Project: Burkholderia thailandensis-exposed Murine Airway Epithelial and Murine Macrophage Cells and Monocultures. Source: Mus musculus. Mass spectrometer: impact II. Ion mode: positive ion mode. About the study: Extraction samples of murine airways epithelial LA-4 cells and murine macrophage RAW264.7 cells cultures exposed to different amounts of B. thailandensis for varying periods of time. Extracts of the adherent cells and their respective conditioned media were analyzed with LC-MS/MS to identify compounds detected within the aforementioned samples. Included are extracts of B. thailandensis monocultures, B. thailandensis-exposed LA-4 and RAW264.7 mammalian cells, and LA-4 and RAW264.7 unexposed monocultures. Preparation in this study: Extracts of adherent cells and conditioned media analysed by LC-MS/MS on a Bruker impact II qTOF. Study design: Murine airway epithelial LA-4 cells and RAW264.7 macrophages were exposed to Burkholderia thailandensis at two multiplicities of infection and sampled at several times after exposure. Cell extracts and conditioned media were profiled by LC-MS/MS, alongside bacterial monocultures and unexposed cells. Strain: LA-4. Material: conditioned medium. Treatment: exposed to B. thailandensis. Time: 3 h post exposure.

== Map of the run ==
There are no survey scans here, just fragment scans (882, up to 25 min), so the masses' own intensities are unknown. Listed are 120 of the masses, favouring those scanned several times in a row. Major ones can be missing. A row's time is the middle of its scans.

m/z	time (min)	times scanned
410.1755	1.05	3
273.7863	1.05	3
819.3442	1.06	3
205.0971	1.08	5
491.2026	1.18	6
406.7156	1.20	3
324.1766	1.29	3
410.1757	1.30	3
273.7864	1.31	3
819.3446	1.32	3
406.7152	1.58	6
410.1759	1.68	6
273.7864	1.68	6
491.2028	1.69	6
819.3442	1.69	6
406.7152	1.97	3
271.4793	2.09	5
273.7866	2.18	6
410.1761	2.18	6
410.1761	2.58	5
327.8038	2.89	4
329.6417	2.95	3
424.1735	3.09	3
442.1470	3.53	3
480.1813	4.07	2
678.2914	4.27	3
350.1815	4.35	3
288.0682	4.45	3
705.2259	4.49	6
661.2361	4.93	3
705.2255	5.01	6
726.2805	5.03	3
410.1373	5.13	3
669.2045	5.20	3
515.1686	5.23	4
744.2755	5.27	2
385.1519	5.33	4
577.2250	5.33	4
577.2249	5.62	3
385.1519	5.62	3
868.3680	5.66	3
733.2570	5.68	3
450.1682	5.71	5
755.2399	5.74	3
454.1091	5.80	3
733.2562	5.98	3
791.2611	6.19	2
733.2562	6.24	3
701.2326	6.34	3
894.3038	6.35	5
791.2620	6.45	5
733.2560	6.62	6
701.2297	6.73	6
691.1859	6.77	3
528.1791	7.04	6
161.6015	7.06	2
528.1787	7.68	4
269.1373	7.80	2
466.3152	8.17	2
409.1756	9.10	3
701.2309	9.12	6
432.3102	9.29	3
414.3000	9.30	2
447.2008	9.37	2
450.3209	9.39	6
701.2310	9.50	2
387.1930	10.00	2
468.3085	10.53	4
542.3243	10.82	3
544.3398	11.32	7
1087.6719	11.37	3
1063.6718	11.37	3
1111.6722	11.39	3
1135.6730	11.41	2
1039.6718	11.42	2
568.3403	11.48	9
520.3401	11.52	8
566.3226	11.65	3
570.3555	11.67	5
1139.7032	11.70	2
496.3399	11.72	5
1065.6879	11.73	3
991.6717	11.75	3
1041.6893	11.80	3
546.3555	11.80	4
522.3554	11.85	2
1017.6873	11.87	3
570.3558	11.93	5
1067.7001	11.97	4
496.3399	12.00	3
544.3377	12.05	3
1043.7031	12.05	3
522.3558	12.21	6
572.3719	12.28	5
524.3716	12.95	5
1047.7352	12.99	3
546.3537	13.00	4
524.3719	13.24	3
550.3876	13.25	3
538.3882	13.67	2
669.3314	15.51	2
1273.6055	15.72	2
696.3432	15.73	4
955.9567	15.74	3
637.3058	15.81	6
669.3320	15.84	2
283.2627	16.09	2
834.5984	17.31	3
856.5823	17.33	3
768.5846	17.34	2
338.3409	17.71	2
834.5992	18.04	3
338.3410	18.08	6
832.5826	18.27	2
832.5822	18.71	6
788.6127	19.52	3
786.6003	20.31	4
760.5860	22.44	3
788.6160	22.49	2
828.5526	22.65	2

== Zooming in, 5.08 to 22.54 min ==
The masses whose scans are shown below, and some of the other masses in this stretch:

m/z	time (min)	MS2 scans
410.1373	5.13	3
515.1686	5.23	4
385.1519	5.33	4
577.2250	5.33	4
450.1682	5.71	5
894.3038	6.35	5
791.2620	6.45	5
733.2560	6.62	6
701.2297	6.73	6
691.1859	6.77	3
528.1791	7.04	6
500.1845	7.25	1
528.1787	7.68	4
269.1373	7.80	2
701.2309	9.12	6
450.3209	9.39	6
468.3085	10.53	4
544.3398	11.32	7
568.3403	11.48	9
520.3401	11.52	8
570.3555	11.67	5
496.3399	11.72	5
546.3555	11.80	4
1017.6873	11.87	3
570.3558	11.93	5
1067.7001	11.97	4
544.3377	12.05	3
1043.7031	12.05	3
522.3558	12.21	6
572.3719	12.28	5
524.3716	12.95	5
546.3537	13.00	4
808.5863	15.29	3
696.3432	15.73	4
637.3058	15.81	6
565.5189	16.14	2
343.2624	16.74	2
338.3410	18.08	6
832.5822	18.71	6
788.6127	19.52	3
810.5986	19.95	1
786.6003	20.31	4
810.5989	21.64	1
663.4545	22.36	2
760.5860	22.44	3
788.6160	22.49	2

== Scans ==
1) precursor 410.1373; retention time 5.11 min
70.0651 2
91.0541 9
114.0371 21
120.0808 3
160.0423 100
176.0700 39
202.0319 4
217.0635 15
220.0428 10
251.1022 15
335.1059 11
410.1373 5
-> Ion C18H24N3O6S+, likely [M+H]+ of C18H23N3O6S; structure open. Class: Carboxylic acids and derivatives.
Fragment ions: 410.1373: C18H24N3O6S+ precursor; 335.1059: C16H19N2O4S+; 251.1022: C12H15N2O4+; 220.0428: C11H10NO2S+; 176.0700: C10H10NO2+; 160.0423: C6H10NO2S+; 114.0371: C5H8NS+; 91.0541: C7H7+
Ranked candidates for C18H23N3O6S [M+H]+: CC1(C)SC(C(NC(=O)Cc2ccccc2)C(=O)NCC(=O)O)NC1C(=O)O (in silico), p=0.22; something else, p=0.78

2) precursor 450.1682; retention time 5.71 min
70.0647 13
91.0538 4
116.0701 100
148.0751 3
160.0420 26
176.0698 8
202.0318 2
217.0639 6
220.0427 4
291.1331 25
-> Ion C21H28N3O6S+, likely [M+H]+ of C21H27N3O6S; structure open. Class: Carboxylic acids and derivatives.
Fragment ions: 291.1331: C15H19N2O4+; 220.0427: C11H10NO2S+; 176.0698: C10H10NO2+; 160.0420: C6H10NO2S+; 116.0701: C5H10NO2+; 91.0538: C7H7+; 70.0647: C4H8N+
Ranked candidates for C21H27N3O6S [M+H]+: CC1(C)SC(C(NC(=O)Cc2ccccc2)C(=O)N2CCCC2C(=O)O)NC1C(=O)O (in silico), p=0.23; something else, p=0.77

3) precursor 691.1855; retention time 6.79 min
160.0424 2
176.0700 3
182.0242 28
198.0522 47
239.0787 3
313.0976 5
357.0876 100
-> Composition C32H36N4NaO8S2+; not identified further. Class: Peptidomimetics.
Fragment ions: 198.0522: C10H9NNaO2+

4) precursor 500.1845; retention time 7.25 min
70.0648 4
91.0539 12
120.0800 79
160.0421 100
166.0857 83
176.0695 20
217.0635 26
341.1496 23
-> Ion C25H30N3O6S+, likely [M+H]+ of C25H29N3O6S; structure open. Class: Carboxylic acids and derivatives.
Fragment ions: 341.1496: C19H21N2O4+; 166.0857: C9H12NO2+; 160.0421: C6H10NO2S+; 120.0800: C8H10N+; 91.0539: C7H7+; 70.0648: C4H8N+
Ranked candidates for C25H29N3O6S [M+H]+: CC1(C)SC(C(NC(=O)Cc2ccccc2)C(=O)NC(Cc2ccccc2)C(=O)O)NC1C(=O)O (in silico), p=0.23; something else, p=0.77

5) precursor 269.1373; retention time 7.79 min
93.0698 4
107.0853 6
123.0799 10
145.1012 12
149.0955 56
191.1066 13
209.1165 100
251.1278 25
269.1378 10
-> Composition C14H21O5+; not identified further.
Fragment ions: 269.1378: C14H21O5+ precursor; 251.1278: C14H19O4+; 209.1165: C12H17O3+; 191.1066: C12H15O2+; 149.0955: C10H13O+; 145.1012: C11H13+; 123.0799: C8H11O+; 107.0853: C8H11+; 93.0698: C7H9+

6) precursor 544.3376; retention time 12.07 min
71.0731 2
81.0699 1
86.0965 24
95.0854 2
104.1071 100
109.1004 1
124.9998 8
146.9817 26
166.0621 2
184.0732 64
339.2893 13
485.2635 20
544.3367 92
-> Composition C26H52NNaO7P+; not identified further. This ion alone may not settle the call.
Fragment ions: 544.3367: C26H52NNaO7P+ precursor; 485.2635: C23H43NaO7P+; 339.2893: C21H39O3+; 146.9817: C2H5NaO4P+; 104.1071: C5H14NO+; 86.0965: C5H12N+

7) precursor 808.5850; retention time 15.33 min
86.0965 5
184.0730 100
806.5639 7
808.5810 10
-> Ion C46H83NO8P+, likely [M+H]+ of C46H82NO8P; structure open. Class: Glycerophospholipids.
Fragment ions: 808.5810: C46H83NO8P+ precursor; 184.0730: C5H15NO4P+; 86.0965: C5H12N+

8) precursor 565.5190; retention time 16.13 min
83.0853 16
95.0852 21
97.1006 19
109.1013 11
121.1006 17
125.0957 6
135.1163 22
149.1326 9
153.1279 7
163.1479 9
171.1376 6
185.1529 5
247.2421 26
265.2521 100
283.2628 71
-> Composition C36H69O4+; not identified further.
Fragment ions: 283.2628: C18H35O2+; 265.2521: C18H33O+; 247.2421: C18H31+; 185.1529: C11H21O2+; 171.1376: C10H19O2+; 163.1479: C12H19+; 153.1279: C10H17O+; 149.1326: C11H17+; 135.1163: C10H15+; 125.0957: C8H13O+; 121.1006: C9H13+; 109.1013: C8H13+; 97.1006: C7H13+; 95.0852: C7H11+; 83.0853: C6H11+

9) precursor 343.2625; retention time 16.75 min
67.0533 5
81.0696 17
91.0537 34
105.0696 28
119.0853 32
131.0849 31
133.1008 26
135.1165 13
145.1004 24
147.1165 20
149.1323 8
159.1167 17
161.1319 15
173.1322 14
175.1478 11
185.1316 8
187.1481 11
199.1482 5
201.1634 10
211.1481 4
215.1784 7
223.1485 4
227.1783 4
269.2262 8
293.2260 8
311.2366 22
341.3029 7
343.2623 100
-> Composition C23H35O2+; not identified further.
Fragment ions: 343.2623: C23H35O2+ precursor; 311.2366: C22H31O+; 293.2260: C22H29+; 269.2262: C20H29+; 211.1481: C16H19+; 201.1634: C15H21+; 199.1482: C15H19+; 187.1481: C14H19+; 185.1316: C14H17+; 175.1478: C13H19+; 173.1322: C13H17+; 161.1319: C12H17+; 159.1167: C12H15+; 149.1323: C11H17+; 147.1165: C11H15+; 145.1004: C11H13+; 135.1165: C10H15+; 133.1008: C10H13+; 131.0849: C10H11+; 119.0853: C9H11+; 105.0696: C8H9+; 91.0537: C7H7+; 81.0696: C6H9+; 67.0533: C5H7+

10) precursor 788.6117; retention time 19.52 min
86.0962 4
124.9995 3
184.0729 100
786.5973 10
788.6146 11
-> Ion C44H87NO8P+, likely [M+H]+ of C44H86NO8P; structure open. Class: Glycerophospholipids.
Fragment ions: 788.6146: C44H87NO8P+ precursor; 184.0729: C5H15NO4P+

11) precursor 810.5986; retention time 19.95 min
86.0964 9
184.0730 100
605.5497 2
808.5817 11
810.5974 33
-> Ion C46H85NO8P+, likely [M+H]+ of C46H84NO8P; structure open.
Fragment ions: 810.5974: C46H85NO8P+ precursor; 184.0730: C5H15NO4P+; 86.0964: C5H12N+

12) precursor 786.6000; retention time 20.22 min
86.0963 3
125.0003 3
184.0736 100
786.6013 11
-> Composition C44H85NO8P+; not identified further.
Fragment ions: 786.6013: C44H85NO8P+ precursor; 184.0736: C5H15NO4P+

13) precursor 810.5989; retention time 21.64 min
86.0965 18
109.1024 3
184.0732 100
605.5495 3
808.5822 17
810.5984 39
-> phosphatidylcholine; PC 38:4; C46H84NO8P; [M+H]+.
Fragment ions: 810.5984: C46H85NO8P+ precursor; 184.0732: C5H15NO4P+; 86.0965: C5H12N+

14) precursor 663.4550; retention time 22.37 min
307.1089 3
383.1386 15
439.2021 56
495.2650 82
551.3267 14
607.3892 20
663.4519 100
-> [M+H]+, C42H63O4P, CC(C)(C)c1ccc(OP(=O)(Oc2ccc(C(C)(C)C)cc2C(C)(C)C)Oc2ccc(C(C)(C)C)cc2C(C)(C)C)c(C(C)(C)C)c1, Tris(2,4-di-tert-butylphenyl)phosphate [level 2].
Fragment ions: 663.4519: C42H64O4P+ precursor; 607.3892: C38H56O4P+; 551.3267: C34H48O4P+; 495.2650: C30H40O4P+; 439.2021: C26H32O4P+

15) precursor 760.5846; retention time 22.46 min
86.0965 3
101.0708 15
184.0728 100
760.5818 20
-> Composition C42H83NO8P+; not identified further. Class: Glycerophospholipids.
Fragment ions: 760.5818: C42H83NO8P+ precursor; 184.0728: C5H15NO4P+

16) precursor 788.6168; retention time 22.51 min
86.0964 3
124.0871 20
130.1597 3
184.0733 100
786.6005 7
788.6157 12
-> Level 3: PC 36:1 | C44H86NO8P | [M+H]+.
Fragment ions: 788.6157: C44H87NO8P+ precursor; 184.0733: C5H15NO4P+

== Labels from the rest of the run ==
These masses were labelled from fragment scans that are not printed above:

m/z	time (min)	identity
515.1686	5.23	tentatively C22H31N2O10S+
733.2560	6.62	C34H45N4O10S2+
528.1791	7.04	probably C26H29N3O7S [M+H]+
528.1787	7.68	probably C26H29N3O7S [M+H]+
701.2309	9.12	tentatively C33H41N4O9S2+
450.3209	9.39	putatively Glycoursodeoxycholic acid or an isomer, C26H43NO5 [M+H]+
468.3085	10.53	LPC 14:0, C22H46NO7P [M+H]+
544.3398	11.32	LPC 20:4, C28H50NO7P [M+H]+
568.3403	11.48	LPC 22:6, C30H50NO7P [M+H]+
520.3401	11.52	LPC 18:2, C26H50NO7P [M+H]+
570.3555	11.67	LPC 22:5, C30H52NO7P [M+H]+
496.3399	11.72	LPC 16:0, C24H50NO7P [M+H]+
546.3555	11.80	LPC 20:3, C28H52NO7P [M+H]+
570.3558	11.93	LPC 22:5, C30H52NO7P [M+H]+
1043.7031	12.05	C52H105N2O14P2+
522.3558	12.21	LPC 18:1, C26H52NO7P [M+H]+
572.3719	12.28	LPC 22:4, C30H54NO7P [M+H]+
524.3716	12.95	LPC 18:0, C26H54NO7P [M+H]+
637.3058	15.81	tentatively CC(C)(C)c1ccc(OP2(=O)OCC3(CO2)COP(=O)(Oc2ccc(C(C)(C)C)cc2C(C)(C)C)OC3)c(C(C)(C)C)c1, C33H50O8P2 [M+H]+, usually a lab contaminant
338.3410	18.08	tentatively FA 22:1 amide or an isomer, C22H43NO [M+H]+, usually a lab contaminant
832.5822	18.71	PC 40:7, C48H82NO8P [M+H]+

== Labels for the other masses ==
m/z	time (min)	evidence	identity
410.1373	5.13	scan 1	probably C18H23N3O6S [M+H]+
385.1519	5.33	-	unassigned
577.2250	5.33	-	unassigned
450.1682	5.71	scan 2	probably C21H27N3O6S [M+H]+
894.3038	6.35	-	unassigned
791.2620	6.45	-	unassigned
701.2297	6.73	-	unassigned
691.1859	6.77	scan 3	C32H36N4NaO8S2+
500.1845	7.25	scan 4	probably C25H29N3O6S [M+H]+
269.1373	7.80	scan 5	C14H21O5+
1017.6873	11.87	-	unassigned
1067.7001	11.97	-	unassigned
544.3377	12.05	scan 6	probably C26H52NNaO7P+
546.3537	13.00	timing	probably [M+Na]+ of the molecule that gives 524.3716 (LPC 18:0)
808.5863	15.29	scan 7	probably C46H82NO8P [M+H]+
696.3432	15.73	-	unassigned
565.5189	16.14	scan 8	C36H69O4+
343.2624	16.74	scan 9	C23H35O2+
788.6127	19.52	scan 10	probably C44H86NO8P [M+H]+
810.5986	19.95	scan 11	probably C46H84NO8P [M+H]+
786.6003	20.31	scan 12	C44H85NO8P+
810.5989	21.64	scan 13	PC 38:4, C46H84NO8P [M+H]+
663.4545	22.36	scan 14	putatively Tris(2,4-di-tert-butylphenyl)phosphate, C42H63O4P [M+H]+, usually a lab contaminant
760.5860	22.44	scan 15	C42H83NO8P+
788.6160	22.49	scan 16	PC 36:1, C44H86NO8P [M+H]+

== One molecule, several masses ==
- At 12.95 min, 2 masses probably come from one molecule, LPC 18:0 (C26H54NO7P): 524.3716 [M+H]+ and 546.3537 [M+Na]+.